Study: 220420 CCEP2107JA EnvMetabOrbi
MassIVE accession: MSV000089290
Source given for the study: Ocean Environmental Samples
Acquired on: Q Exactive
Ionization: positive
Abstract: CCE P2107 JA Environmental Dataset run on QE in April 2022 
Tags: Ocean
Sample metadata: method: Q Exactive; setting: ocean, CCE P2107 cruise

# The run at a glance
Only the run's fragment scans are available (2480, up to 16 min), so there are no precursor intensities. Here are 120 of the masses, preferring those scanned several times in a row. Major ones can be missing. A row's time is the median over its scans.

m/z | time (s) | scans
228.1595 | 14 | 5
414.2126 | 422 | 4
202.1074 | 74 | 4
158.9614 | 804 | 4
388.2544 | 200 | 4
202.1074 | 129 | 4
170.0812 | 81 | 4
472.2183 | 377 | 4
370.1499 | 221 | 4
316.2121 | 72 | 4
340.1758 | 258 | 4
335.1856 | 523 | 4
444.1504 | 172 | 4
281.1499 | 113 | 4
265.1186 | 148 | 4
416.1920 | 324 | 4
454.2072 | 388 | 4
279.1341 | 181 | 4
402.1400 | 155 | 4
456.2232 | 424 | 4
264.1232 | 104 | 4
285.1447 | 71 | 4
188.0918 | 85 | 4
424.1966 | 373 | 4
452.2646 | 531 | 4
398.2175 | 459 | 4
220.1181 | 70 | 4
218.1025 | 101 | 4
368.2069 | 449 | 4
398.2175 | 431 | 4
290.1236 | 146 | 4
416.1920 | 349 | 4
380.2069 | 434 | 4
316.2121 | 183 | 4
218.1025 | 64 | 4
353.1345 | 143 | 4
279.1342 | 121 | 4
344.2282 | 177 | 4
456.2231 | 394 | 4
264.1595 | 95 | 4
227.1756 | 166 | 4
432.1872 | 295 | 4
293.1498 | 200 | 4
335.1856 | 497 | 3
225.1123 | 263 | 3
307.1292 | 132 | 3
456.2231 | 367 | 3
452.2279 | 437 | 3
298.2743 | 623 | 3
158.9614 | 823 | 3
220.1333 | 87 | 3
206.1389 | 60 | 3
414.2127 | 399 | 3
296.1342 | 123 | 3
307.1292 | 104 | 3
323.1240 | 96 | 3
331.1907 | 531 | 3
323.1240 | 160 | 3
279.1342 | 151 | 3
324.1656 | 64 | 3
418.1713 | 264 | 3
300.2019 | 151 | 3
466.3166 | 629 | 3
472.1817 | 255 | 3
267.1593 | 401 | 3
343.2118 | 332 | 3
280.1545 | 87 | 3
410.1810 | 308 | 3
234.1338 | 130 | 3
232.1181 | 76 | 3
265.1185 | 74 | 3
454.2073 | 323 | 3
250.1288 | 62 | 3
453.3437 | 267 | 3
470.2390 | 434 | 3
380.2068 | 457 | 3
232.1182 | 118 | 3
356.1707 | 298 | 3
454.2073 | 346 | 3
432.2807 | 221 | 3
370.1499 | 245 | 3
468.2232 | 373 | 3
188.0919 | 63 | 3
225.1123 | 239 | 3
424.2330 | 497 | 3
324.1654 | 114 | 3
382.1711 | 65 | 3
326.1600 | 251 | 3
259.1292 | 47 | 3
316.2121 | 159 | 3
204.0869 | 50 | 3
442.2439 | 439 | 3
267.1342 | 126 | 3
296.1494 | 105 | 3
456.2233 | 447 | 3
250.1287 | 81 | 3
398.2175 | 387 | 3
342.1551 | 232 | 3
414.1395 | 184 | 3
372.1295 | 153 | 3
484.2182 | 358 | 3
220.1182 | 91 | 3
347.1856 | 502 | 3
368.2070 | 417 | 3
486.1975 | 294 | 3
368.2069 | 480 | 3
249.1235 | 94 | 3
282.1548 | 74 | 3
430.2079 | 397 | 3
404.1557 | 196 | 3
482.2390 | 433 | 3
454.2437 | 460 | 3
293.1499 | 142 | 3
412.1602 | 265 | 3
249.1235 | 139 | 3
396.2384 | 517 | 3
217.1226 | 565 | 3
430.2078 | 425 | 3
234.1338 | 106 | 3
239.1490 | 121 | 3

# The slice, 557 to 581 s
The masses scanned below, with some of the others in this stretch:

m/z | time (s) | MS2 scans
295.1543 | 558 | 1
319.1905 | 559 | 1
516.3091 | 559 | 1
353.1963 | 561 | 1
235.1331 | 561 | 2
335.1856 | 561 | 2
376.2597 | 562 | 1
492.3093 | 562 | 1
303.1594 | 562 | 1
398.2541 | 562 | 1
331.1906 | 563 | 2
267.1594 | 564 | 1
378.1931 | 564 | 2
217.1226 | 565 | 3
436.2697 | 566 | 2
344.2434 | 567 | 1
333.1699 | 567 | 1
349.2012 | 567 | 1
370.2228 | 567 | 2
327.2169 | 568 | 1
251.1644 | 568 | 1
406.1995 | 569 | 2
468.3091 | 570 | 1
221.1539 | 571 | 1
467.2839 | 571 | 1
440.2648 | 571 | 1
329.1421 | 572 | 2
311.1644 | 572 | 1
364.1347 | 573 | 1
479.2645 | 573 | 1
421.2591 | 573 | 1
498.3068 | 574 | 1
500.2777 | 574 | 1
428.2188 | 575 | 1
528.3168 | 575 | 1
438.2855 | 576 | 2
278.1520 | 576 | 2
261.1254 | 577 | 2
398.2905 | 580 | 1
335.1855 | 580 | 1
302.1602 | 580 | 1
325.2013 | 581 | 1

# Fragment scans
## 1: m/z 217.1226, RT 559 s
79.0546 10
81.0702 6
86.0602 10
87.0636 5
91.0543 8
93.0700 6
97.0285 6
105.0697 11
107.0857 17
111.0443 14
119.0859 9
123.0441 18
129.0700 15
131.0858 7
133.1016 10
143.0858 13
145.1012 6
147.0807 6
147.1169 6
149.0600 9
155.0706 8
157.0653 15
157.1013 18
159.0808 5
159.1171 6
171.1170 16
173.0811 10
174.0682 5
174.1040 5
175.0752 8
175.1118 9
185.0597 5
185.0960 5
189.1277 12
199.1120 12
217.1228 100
Ion formula C14H17O2+; adduct and structure open. Confidence 1.00.
Peak formulas, by exact mass:
217.1228 = precursor
199.1120 = C14H15O+ loss of H2O
189.1277 = C13H17O+ loss of CO
185.0960 = C13H13O+ loss of CH4O
175.1118 = C12H15O+ loss of C2H2O
175.0752 = C11H11O2+ loss of C3H6
174.1040 = C12H14O+•
174.0682 = C11H10O2+•
171.1170 = C13H15+ loss of CH2O2
159.1171 = C12H15+ loss of C2H2O2
159.0808 = C11H11O+ loss of C3H6O
157.1013 = C12H13+ loss of C2H4O2
157.0653 = C11H9O+ loss of C3H8O
149.0600 = C9H9O2+ loss of C5H8
147.1169 = C11H15+ loss of C3H2O2
147.0807 = C10H11O+ loss of C4H6O
143.0858 = C11H11+ loss of C3H6O2
131.0858 = C10H11+ loss of C4H6O2
129.0700 = C10H9+ loss of C4H8O2
123.0441 = C7H7O2+ loss of C7H10
119.0859 = C9H11+ loss of C5H6O2
111.0443 = C6H7O2+
107.0857 = C8H11+
105.0697 = C8H9+
97.0285 = C5H5O2+
93.0700 = C7H9+
91.0543 = C7H7+
81.0702 = C6H9+
79.0546 = C6H7+

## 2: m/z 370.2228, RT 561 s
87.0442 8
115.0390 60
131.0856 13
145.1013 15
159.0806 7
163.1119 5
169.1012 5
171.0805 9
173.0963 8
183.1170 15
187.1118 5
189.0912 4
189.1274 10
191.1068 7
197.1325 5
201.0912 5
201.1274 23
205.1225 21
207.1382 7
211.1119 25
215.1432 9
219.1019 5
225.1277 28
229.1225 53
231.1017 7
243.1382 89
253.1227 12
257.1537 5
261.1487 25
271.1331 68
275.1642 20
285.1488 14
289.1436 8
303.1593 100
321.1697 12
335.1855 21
Likely formula C19H28O6 ([M+NH4]+, ion C19H32NO6+). Confidence 0.99.
Peak formulas, by exact mass:
335.1855 = C19H27O5+ loss of H2O + NH3
321.1697 = C18H25O5+
303.1593 = C18H23O4+
289.1436 = C17H21O4+
285.1488 = C18H21O3+
275.1642 = C17H23O3+
271.1331 = C17H19O3+
261.1487 = C16H21O3+
257.1537 = C17H21O2+
253.1227 = C17H17O2+
243.1382 = C16H19O2+
225.1277 = C16H17O+
207.1382 = C13H19O2+
205.1225 = C13H17O2+
201.1274 = C14H17O+
201.0912 = C13H13O2+
197.1325 = C15H17+
191.1068 = C12H15O2+
189.1274 = C13H17O+
189.0912 = C12H13O2+
187.1118 = C13H15O+
183.1170 = C14H15+
173.0963 = C12H13O+
171.0805 = C12H11O+
169.1012 = C13H13+
163.1119 = C11H15O+
159.0806 = C11H11O+
131.0856 = C10H11+
115.0390 = C5H7O3+
87.0442 = C4H7O2+

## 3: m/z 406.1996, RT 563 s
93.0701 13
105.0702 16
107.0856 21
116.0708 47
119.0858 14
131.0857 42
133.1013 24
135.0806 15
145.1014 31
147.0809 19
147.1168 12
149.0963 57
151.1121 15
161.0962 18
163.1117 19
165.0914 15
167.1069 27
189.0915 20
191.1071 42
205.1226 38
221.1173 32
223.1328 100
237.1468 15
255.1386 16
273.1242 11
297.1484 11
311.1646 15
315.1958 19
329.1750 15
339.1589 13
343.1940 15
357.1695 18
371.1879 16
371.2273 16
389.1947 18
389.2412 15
Low-mass fragments fit 167.1069 C10H15O2+, 165.0914 C10H13O2+, 163.1117 C11H15O+, 151.1121 C10H15O+, 149.0963 C10H13O+, 147.1168 C11H15+, 135.0806 C9H11O+, 131.0857 C10H11+, 119.0858 C9H11+, 116.0708 C5H10NO2+, 107.0856 C8H11+, 105.0702 C8H9+, 93.0701 C7H9+.

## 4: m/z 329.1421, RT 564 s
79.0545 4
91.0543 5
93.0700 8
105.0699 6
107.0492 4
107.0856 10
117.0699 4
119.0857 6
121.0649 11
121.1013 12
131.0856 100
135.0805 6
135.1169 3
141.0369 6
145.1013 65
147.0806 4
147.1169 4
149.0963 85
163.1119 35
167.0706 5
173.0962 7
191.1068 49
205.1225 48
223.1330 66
Candidate ion formulas, none certain: C16H25O5S+ 0.90. Under C16H25O5S+: fragments: 223.1330 C13H19O3+, 205.1225 C13H17O2+, 191.1068 C12H15O2+, 173.0962 C12H13O+, 167.0706 C9H11O3+, 163.1119 C11H15O+, 149.0963 C10H13O+, 147.0806 C10H11O+, 141.0369 C7H9OS+, 135.0805 C9H11O+, 131.0856 C10H11+, 121.1013 C9H13+, 121.0649 C8H9O+, 119.0857 C9H11+, 107.0856 C8H11+, 107.0492 C7H7O+, 105.0699 C8H9+, 93.0700 C7H9+, 91.0543 C7H7+, 79.0545 C6H7+.

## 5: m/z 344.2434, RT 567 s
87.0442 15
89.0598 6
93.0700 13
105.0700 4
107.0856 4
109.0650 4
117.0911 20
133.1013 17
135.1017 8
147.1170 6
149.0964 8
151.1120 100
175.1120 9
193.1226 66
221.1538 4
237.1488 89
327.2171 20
Likely formula C18H30O5 ([M+NH4]+, ion C18H34NO5+). Confidence 1.00.
Ranked candidates for C18H30O5 [M+NH4]+:
CCC=CCC1C(=O)CCC1CC(=O)OCCOCCOCC (in silico) (0.16)
other (0.84)
Peak formulas, by exact mass:
327.2171 = C18H31O5+ loss of NH3
175.1120 = C12H15O+
151.1120 = C10H15O+
149.0964 = C10H13O+
147.1170 = C11H15+
135.1017 = C6H15O3+
117.0911 = C6H13O2+
109.0650 = C7H9O+
105.0700 = C8H9+
93.0700 = C7H9+
87.0442 = C4H7O2+

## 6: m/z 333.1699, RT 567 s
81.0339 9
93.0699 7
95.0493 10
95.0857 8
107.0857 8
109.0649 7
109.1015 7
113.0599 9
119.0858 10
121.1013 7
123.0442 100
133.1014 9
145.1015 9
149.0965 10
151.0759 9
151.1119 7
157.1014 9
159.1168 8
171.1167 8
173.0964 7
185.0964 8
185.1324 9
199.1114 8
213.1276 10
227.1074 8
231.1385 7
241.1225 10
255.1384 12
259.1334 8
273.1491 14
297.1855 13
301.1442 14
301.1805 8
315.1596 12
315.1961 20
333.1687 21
Ion formula C19H25O5+; adduct and structure open. Confidence 1.00.
Peak formulas, by exact mass:
333.1687 = precursor
315.1596 = C19H23O4+ loss of H2O
301.1442 = C18H21O4+ loss of CH4O
273.1491 = C17H21O3+ loss of C2H4O2
259.1334 = C16H19O3+ loss of C3H6O2
255.1384 = C17H19O2+ loss of C2H6O3
241.1225 = C16H17O2+ loss of C3H8O3
231.1385 = C15H19O2+
227.1074 = C15H15O2+
213.1276 = C15H17O+
199.1114 = C14H15O+
185.1324 = C14H17+
185.0964 = C13H13O+
173.0964 = C12H13O+
171.1167 = C13H15+
159.1168 = C12H15+
157.1014 = C12H13+
151.1119 = C10H15O+
151.0759 = C9H11O2+
149.0965 = C10H13O+
123.0442 = C7H7O2+
121.1013 = C9H13+
119.0858 = C9H11+
113.0599 = C6H9O2+
109.1015 = C8H13+
109.0649 = C7H9O+
107.0857 = C8H11+
95.0857 = C7H11+
95.0493 = C6H7O+
93.0699 = C7H9+
81.0339 = C5H5O+

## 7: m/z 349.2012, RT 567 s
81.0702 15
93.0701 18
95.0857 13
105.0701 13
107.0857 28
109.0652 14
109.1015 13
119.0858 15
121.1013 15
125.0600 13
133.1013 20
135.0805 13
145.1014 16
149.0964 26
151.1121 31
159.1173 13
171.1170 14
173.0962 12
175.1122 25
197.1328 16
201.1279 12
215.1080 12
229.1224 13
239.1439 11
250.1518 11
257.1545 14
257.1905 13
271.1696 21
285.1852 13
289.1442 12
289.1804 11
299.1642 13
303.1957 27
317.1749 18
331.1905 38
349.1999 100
Ion formula C20H29O5+; adduct and structure open. Confidence 1.00.
Peak formulas, by exact mass:
349.1999 = precursor
331.1905 = C20H27O4+ loss of H2O
317.1749 = C19H25O4+ loss of CH4O
303.1957 = C19H27O3+ loss of CH2O2
299.1642 = C19H23O3+
289.1804 = C18H25O3+ loss of C2H4O2
289.1442 = C17H21O4+ loss of C3H8O
285.1852 = C19H25O2+ loss of CH2O2 + H2O
271.1696 = C18H23O2+ loss of C2H6O3
257.1905 = C18H25O+ loss of C2H4O4
257.1545 = C17H21O2+ loss of C3H8O3
239.1439 = C17H19O+
229.1224 = C15H17O2+
201.1279 = C14H17O+
197.1328 = C15H17+
175.1122 = C12H15O+
173.0962 = C12H13O+
171.1170 = C13H15+
159.1173 = C12H15+
151.1121 = C10H15O+
149.0964 = C10H13O+
135.0805 = C9H11O+
125.0600 = C7H9O2+
121.1013 = C9H13+
119.0858 = C9H11+
109.1015 = C8H13+
109.0652 = C7H9O+
107.0857 = C8H11+
105.0701 = C8H9+
95.0857 = C7H11+
93.0701 = C7H9+
81.0702 = C6H9+

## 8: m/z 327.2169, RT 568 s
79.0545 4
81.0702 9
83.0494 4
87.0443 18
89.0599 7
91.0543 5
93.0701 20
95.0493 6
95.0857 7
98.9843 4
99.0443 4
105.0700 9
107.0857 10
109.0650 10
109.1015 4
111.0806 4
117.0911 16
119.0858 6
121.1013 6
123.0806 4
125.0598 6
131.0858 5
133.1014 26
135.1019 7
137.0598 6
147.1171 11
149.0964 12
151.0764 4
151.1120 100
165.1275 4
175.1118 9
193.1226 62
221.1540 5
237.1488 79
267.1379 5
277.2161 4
Appears at about the same time as scan 5, and together they fit one molecule, C18H30O5, as [M+NH4]+ there and [M+H]+ here. That would make the ion C18H31O5+.
Peak formulas, by exact mass:
237.1488 = C14H21O3+ loss of C4H10O2
221.1540 = C14H21O2+
193.1226 = C12H17O2+
175.1118 = C12H15O+
151.1120 = C10H15O+
151.0764 = C9H11O2+
149.0964 = C10H13O+
147.1171 = C11H15+
137.0598 = C8H9O2+
135.1019 = C6H15O3+
131.0858 = C10H11+
125.0598 = C7H9O2+
121.1013 = C9H13+
119.0858 = C9H11+
117.0911 = C6H13O2+
109.1015 = C8H13+
109.0650 = C7H9O+
107.0857 = C8H11+
105.0700 = C8H9+
95.0857 = C7H11+
95.0493 = C6H7O+
93.0701 = C7H9+
91.0543 = C7H7+
87.0443 = C4H7O2+
83.0494 = C5H7O+
81.0702 = C6H9+

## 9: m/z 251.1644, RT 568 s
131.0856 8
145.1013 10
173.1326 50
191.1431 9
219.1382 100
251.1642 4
Ion formula C15H23O3+; adduct and structure open. Possibly formed in the source. Confidence 1.00.
Peak formulas, by exact mass:
251.1642 = precursor
219.1382 = C14H19O2+ loss of CH4O
191.1431 = C13H19O+ loss of C2H4O2
173.1326 = C13H17+ loss of C2H6O3
131.0856 = C10H11+

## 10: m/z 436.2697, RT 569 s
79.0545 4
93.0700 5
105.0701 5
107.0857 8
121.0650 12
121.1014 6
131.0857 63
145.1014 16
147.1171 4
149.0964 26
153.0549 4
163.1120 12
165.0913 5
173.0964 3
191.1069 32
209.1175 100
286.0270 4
Likely formula C24H34O6 ([M+NH4]+, ion C24H38NO6+). Confidence 0.99.
Peak formulas, by exact mass:
209.1175 = C12H17O3+
191.1069 = C12H15O2+
165.0913 = C10H13O2+
163.1120 = C11H15O+
153.0549 = C8H9O3+
149.0964 = C10H13O+
131.0857 = C10H11+
121.1014 = C9H13+
121.0650 = C8H9O+
107.0857 = C8H11+
105.0701 = C8H9+
93.0700 = C7H9+
79.0545 = C6H7+

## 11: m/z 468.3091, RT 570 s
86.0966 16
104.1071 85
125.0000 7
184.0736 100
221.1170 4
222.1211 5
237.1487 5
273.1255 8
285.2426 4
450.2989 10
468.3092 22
lysophosphatidylcholine; LPC 14:0; C22H46NO7P; [M+H]+. The spectrum gives chain length, not branching or attachment site.
Peak formulas, by exact mass:
468.3092 = precursor
450.2989 = C22H45NO6P+ loss of H2O
237.1487 = C14H21O3+
221.1170 = C13H17O3+
184.0736 = C5H15NO4P+
125.0000 = C2H6O4P+
104.1071 = C5H14NO+
86.0966 = C5H12N+

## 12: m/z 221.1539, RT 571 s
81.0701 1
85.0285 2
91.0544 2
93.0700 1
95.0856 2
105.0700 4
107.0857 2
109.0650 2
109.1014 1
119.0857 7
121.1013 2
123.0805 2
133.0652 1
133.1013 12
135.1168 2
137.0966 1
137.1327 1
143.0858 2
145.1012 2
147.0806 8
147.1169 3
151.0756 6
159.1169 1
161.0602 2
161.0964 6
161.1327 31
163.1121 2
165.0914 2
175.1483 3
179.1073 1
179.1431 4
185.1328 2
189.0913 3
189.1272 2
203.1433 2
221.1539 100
Ion formula C14H21O2+; adduct and structure open. Confidence 1.00.
Peak formulas, by exact mass:
221.1539 = precursor
203.1433 = C14H19O+ loss of H2O
189.1272 = C13H17O+ loss of CH4O
185.1328 = C14H17+ loss of 2 H2O
179.1431 = C12H19O+ loss of C2H2O
175.1483 = C13H19+ loss of CH2O2
165.0914 = C10H13O2+ loss of C4H8
163.1121 = C11H15O+ loss of C3H6O
161.1327 = C12H17+ loss of C2H4O2
161.0964 = C11H13O+ loss of C3H8O
151.0756 = C9H11O2+ loss of C5H10
147.1169 = C11H15+ loss of C3H6O2
147.0806 = C10H11O+ loss of C4H10O
143.0858 = C11H11+
135.1168 = C10H15+ loss of C4H6O2
133.0652 = C9H9O+ loss of C5H12O
123.0805 = C8H11O+ loss of C6H10O
121.1013 = C9H13+
119.0857 = C9H11+
109.0650 = C7H9O+
107.0857 = C8H11+
105.0700 = C8H9+
95.0856 = C7H11+
91.0544 = C7H7+
85.0285 = C4H5O2+

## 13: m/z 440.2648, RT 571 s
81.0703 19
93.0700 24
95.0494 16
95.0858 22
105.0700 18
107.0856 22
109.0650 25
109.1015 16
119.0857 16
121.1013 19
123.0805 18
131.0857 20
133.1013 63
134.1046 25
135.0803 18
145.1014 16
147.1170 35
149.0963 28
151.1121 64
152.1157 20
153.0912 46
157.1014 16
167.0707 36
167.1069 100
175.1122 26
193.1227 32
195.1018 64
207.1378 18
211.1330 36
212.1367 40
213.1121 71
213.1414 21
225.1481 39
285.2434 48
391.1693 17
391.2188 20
Likely formula C23H34O7 ([M+NH4]+, ion C23H38NO7+). Confidence 0.97.
Peak formulas, by exact mass:
285.2434 = C17H33O3+
225.1481 = C13H21O3+
213.1121 = C11H17O4+
211.1330 = C12H19O3+
207.1378 = C13H19O2+
195.1018 = C11H15O3+
193.1227 = C12H17O2+
175.1122 = C12H15O+
167.1069 = C10H15O2+
167.0707 = C9H11O3+
157.1014 = C12H13+
153.0912 = C9H13O2+
151.1121 = C10H15O+
149.0963 = C10H13O+
147.1170 = C11H15+
135.0803 = C9H11O+
131.0857 = C10H11+
123.0805 = C8H11O+
121.1013 = C9H13+
119.0857 = C9H11+
109.1015 = C8H13+
109.0650 = C7H9O+
107.0856 = C8H11+
105.0700 = C8H9+
95.0858 = C7H11+
95.0494 = C6H7O+
93.0700 = C7H9+
81.0703 = C6H9+

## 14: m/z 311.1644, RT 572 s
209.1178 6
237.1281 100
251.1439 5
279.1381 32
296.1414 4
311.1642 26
Ion formula C20H23O3+; adduct and structure open. Confidence 1.00.
Peak formulas, by exact mass:
311.1642 = precursor
279.1381 = C19H19O2+ loss of CH4O
251.1439 = C18H19O+ loss of C2H4O2
237.1281 = C17H17O+ loss of C3H6O2
209.1178 = C12H17O3+

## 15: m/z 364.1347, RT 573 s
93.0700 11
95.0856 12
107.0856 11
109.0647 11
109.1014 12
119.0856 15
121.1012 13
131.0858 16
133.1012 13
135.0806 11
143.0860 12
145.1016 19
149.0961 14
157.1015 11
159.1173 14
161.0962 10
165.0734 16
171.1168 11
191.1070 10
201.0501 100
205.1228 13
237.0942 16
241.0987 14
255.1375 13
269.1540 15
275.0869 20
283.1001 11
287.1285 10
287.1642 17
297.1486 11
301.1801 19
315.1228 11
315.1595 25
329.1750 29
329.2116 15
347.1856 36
Low-mass fragments fit 171.1168 C13H15+, 159.1173 C12H15+, 157.1015 C12H13+, 149.0961 C10H13O+, 143.0860 C11H11+, 135.0806 C9H11O+, 131.0858 C10H11+, 121.1012 C9H13+, 119.0856 C9H11+, 109.1014 C8H13+, 109.0647 C7H9O+, 107.0856 C8H11+, 95.0856 C7H11+, 93.0700 C7H9+.

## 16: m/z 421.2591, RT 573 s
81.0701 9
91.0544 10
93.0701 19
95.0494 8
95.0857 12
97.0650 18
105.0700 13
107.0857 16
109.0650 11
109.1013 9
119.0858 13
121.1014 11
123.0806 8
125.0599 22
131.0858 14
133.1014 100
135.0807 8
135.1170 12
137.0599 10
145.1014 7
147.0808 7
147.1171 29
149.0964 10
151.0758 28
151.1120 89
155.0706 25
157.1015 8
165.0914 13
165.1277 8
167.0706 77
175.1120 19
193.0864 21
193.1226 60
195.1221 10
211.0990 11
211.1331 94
Ion formula C24H37O6+; adduct and structure open. Confidence 1.00.
Peak formulas, by exact mass:
211.1331 = C12H19O3+
195.1221 = C8H19O5+
193.1226 = C12H17O2+
193.0864 = C11H13O3+
175.1120 = C12H15O+
167.0706 = C9H11O3+
165.1277 = C11H17O+
165.0914 = C10H13O2+
157.1015 = C12H13+
155.0706 = C8H11O3+
151.1120 = C10H15O+
151.0758 = C9H11O2+
149.0964 = C10H13O+
147.1171 = C11H15+
147.0808 = C10H11O+
137.0599 = C8H9O2+
135.1170 = C10H15+
135.0807 = C9H11O+
131.0858 = C10H11+
125.0599 = C7H9O2+
123.0806 = C8H11O+
121.1014 = C9H13+
119.0858 = C9H11+
109.1013 = C8H13+
109.0650 = C7H9O+
107.0857 = C8H11+
105.0700 = C8H9+
97.0650 = C6H9O+
95.0857 = C7H11+
95.0494 = C6H7O+
93.0701 = C7H9+
91.0544 = C7H7+
81.0701 = C6H9+

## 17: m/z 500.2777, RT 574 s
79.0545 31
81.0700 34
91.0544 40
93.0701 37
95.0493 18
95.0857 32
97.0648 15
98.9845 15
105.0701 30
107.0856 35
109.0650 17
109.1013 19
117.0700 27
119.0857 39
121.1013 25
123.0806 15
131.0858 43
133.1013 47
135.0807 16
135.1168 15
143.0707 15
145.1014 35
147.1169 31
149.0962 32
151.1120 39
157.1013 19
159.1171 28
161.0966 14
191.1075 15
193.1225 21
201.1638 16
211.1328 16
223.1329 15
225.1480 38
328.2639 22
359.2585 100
Level 3: LPE 20:5 | C25H42NO7P | [M+H]+. Double-bond position and branching are not determined.
Peak formulas, by exact mass:
359.2585 = C23H35O3+
328.2639 = C22H34NO+
225.1480 = C13H21O3+
223.1329 = C13H19O3+
211.1328 = C12H19O3+
201.1638 = C15H21+
193.1225 = C12H17O2+
191.1075 = C12H15O2+
161.0966 = C11H13O+
159.1171 = C12H15+
157.1013 = C12H13+
151.1120 = C10H15O+
149.0962 = C10H13O+
147.1169 = C11H15+
143.0707 = C7H11O3+
135.1168 = C10H15+
135.0807 = C9H11O+
131.0858 = C10H11+
123.0806 = C8H11O+
121.1013 = C9H13+
119.0857 = C9H11+
117.0700 = C9H9+
109.1013 = C8H13+
109.0650 = C7H9O+
107.0856 = C8H11+
105.0701 = C8H9+
98.9845 = H4O4P+
97.0648 = C6H9O+
95.0857 = C7H11+
95.0493 = C6H7O+
93.0701 = C7H9+
91.0544 = C7H7+
81.0700 = C6H9+
79.0545 = C6H7+

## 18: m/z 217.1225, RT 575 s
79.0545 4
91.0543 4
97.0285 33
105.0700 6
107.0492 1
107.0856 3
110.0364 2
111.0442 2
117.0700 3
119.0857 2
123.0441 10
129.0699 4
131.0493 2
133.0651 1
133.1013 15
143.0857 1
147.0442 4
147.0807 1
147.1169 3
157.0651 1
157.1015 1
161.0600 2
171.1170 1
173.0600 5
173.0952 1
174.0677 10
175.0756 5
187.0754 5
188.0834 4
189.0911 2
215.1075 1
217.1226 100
Ion formula C14H17O2+; adduct and structure open. Confidence 1.00.
Peak formulas, by exact mass:
217.1226 = precursor
189.0911 = C12H13O2+ loss of C2H4
188.0834 = C12H12O2+•
187.0754 = C12H11O2+ loss of C2H6
175.0756 = C11H11O2+ loss of C3H6
174.0677 = C11H10O2+•
173.0600 = C11H9O2+ loss of C3H8
171.1170 = C13H15+ loss of CH2O2
161.0600 = C10H9O2+ loss of C4H8
147.1169 = C11H15+ loss of C3H2O2
147.0442 = C9H7O2+ loss of C5H10
143.0857 = C11H11+ loss of C3H6O2
131.0493 = C9H7O+ loss of C5H10O
129.0699 = C10H9+ loss of C4H8O2
123.0441 = C7H7O2+ loss of C7H10
119.0857 = C9H11+ loss of C5H6O2
117.0700 = C9H9+
111.0442 = C6H7O2+
107.0856 = C8H11+
105.0700 = C8H9+
97.0285 = C5H5O2+
91.0543 = C7H7+
79.0545 = C6H7+

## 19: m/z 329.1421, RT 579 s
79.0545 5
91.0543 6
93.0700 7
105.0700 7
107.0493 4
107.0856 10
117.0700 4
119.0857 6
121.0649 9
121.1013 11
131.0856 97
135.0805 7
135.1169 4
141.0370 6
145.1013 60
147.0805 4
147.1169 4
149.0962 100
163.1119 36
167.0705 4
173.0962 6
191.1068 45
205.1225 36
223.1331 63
Precursor ion composition C16H25O5S+; no structure assigned.
Peak formulas, by exact mass:
223.1331 = C13H19O3+
205.1225 = C13H17O2+
191.1068 = C12H15O2+
173.0962 = C12H13O+
167.0705 = C9H11O3+
163.1119 = C11H15O+
149.0962 = C10H13O+
147.1169 = C11H15+
141.0370 = C7H9OS+
135.0805 = C9H11O+
131.0856 = C10H11+
121.1013 = C9H13+
121.0649 = C8H9O+
119.0857 = C9H11+
107.0856 = C8H11+
105.0700 = C8H9+
93.0700 = C7H9+
91.0543 = C7H7+
79.0545 = C6H7+

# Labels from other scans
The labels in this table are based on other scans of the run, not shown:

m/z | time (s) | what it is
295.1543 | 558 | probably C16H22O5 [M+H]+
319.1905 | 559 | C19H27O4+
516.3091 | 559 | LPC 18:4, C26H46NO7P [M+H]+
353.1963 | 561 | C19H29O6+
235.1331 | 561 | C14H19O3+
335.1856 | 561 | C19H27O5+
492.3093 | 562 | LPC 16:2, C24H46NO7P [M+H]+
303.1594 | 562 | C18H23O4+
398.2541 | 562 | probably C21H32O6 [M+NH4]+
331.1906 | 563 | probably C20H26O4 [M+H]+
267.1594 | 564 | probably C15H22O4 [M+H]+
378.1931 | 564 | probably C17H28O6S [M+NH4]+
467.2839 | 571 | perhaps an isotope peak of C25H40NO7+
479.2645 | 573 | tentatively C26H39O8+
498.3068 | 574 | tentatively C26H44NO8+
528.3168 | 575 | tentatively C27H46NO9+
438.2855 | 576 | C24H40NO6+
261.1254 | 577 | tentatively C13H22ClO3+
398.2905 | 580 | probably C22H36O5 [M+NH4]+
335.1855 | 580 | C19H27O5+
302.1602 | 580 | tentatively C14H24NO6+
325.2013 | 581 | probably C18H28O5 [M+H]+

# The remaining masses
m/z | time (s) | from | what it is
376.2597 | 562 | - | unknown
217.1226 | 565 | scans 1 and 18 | C14H17O2+
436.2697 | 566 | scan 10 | probably C24H34O6 [M+NH4]+
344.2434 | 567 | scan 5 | probably C18H30O5 [M+NH4]+
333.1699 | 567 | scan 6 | C19H25O5+
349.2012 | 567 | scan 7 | C20H29O5+
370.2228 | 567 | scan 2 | probably C19H28O6 [M+NH4]+
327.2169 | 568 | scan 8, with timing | probably [M+H]+ of the molecule that gives 344.2434 (C18H30O5)
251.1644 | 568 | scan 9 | C15H23O3+
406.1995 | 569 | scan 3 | unknown
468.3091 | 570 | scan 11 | LPC 14:0, C22H46NO7P [M+H]+
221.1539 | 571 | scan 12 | C14H21O2+
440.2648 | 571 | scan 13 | probably C23H34O7 [M+NH4]+
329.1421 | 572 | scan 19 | C16H25O5S+
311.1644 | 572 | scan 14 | C20H23O3+
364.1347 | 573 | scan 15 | unknown
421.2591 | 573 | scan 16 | C24H37O6+
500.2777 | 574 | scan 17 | LPE 20:5, C25H42NO7P [M+H]+
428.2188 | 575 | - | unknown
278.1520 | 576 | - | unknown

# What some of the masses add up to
- At 567 s, 2 masses probably come from one molecule, C18H30O5: 344.2434 [M+NH4]+ and 327.2169 [M+H]+.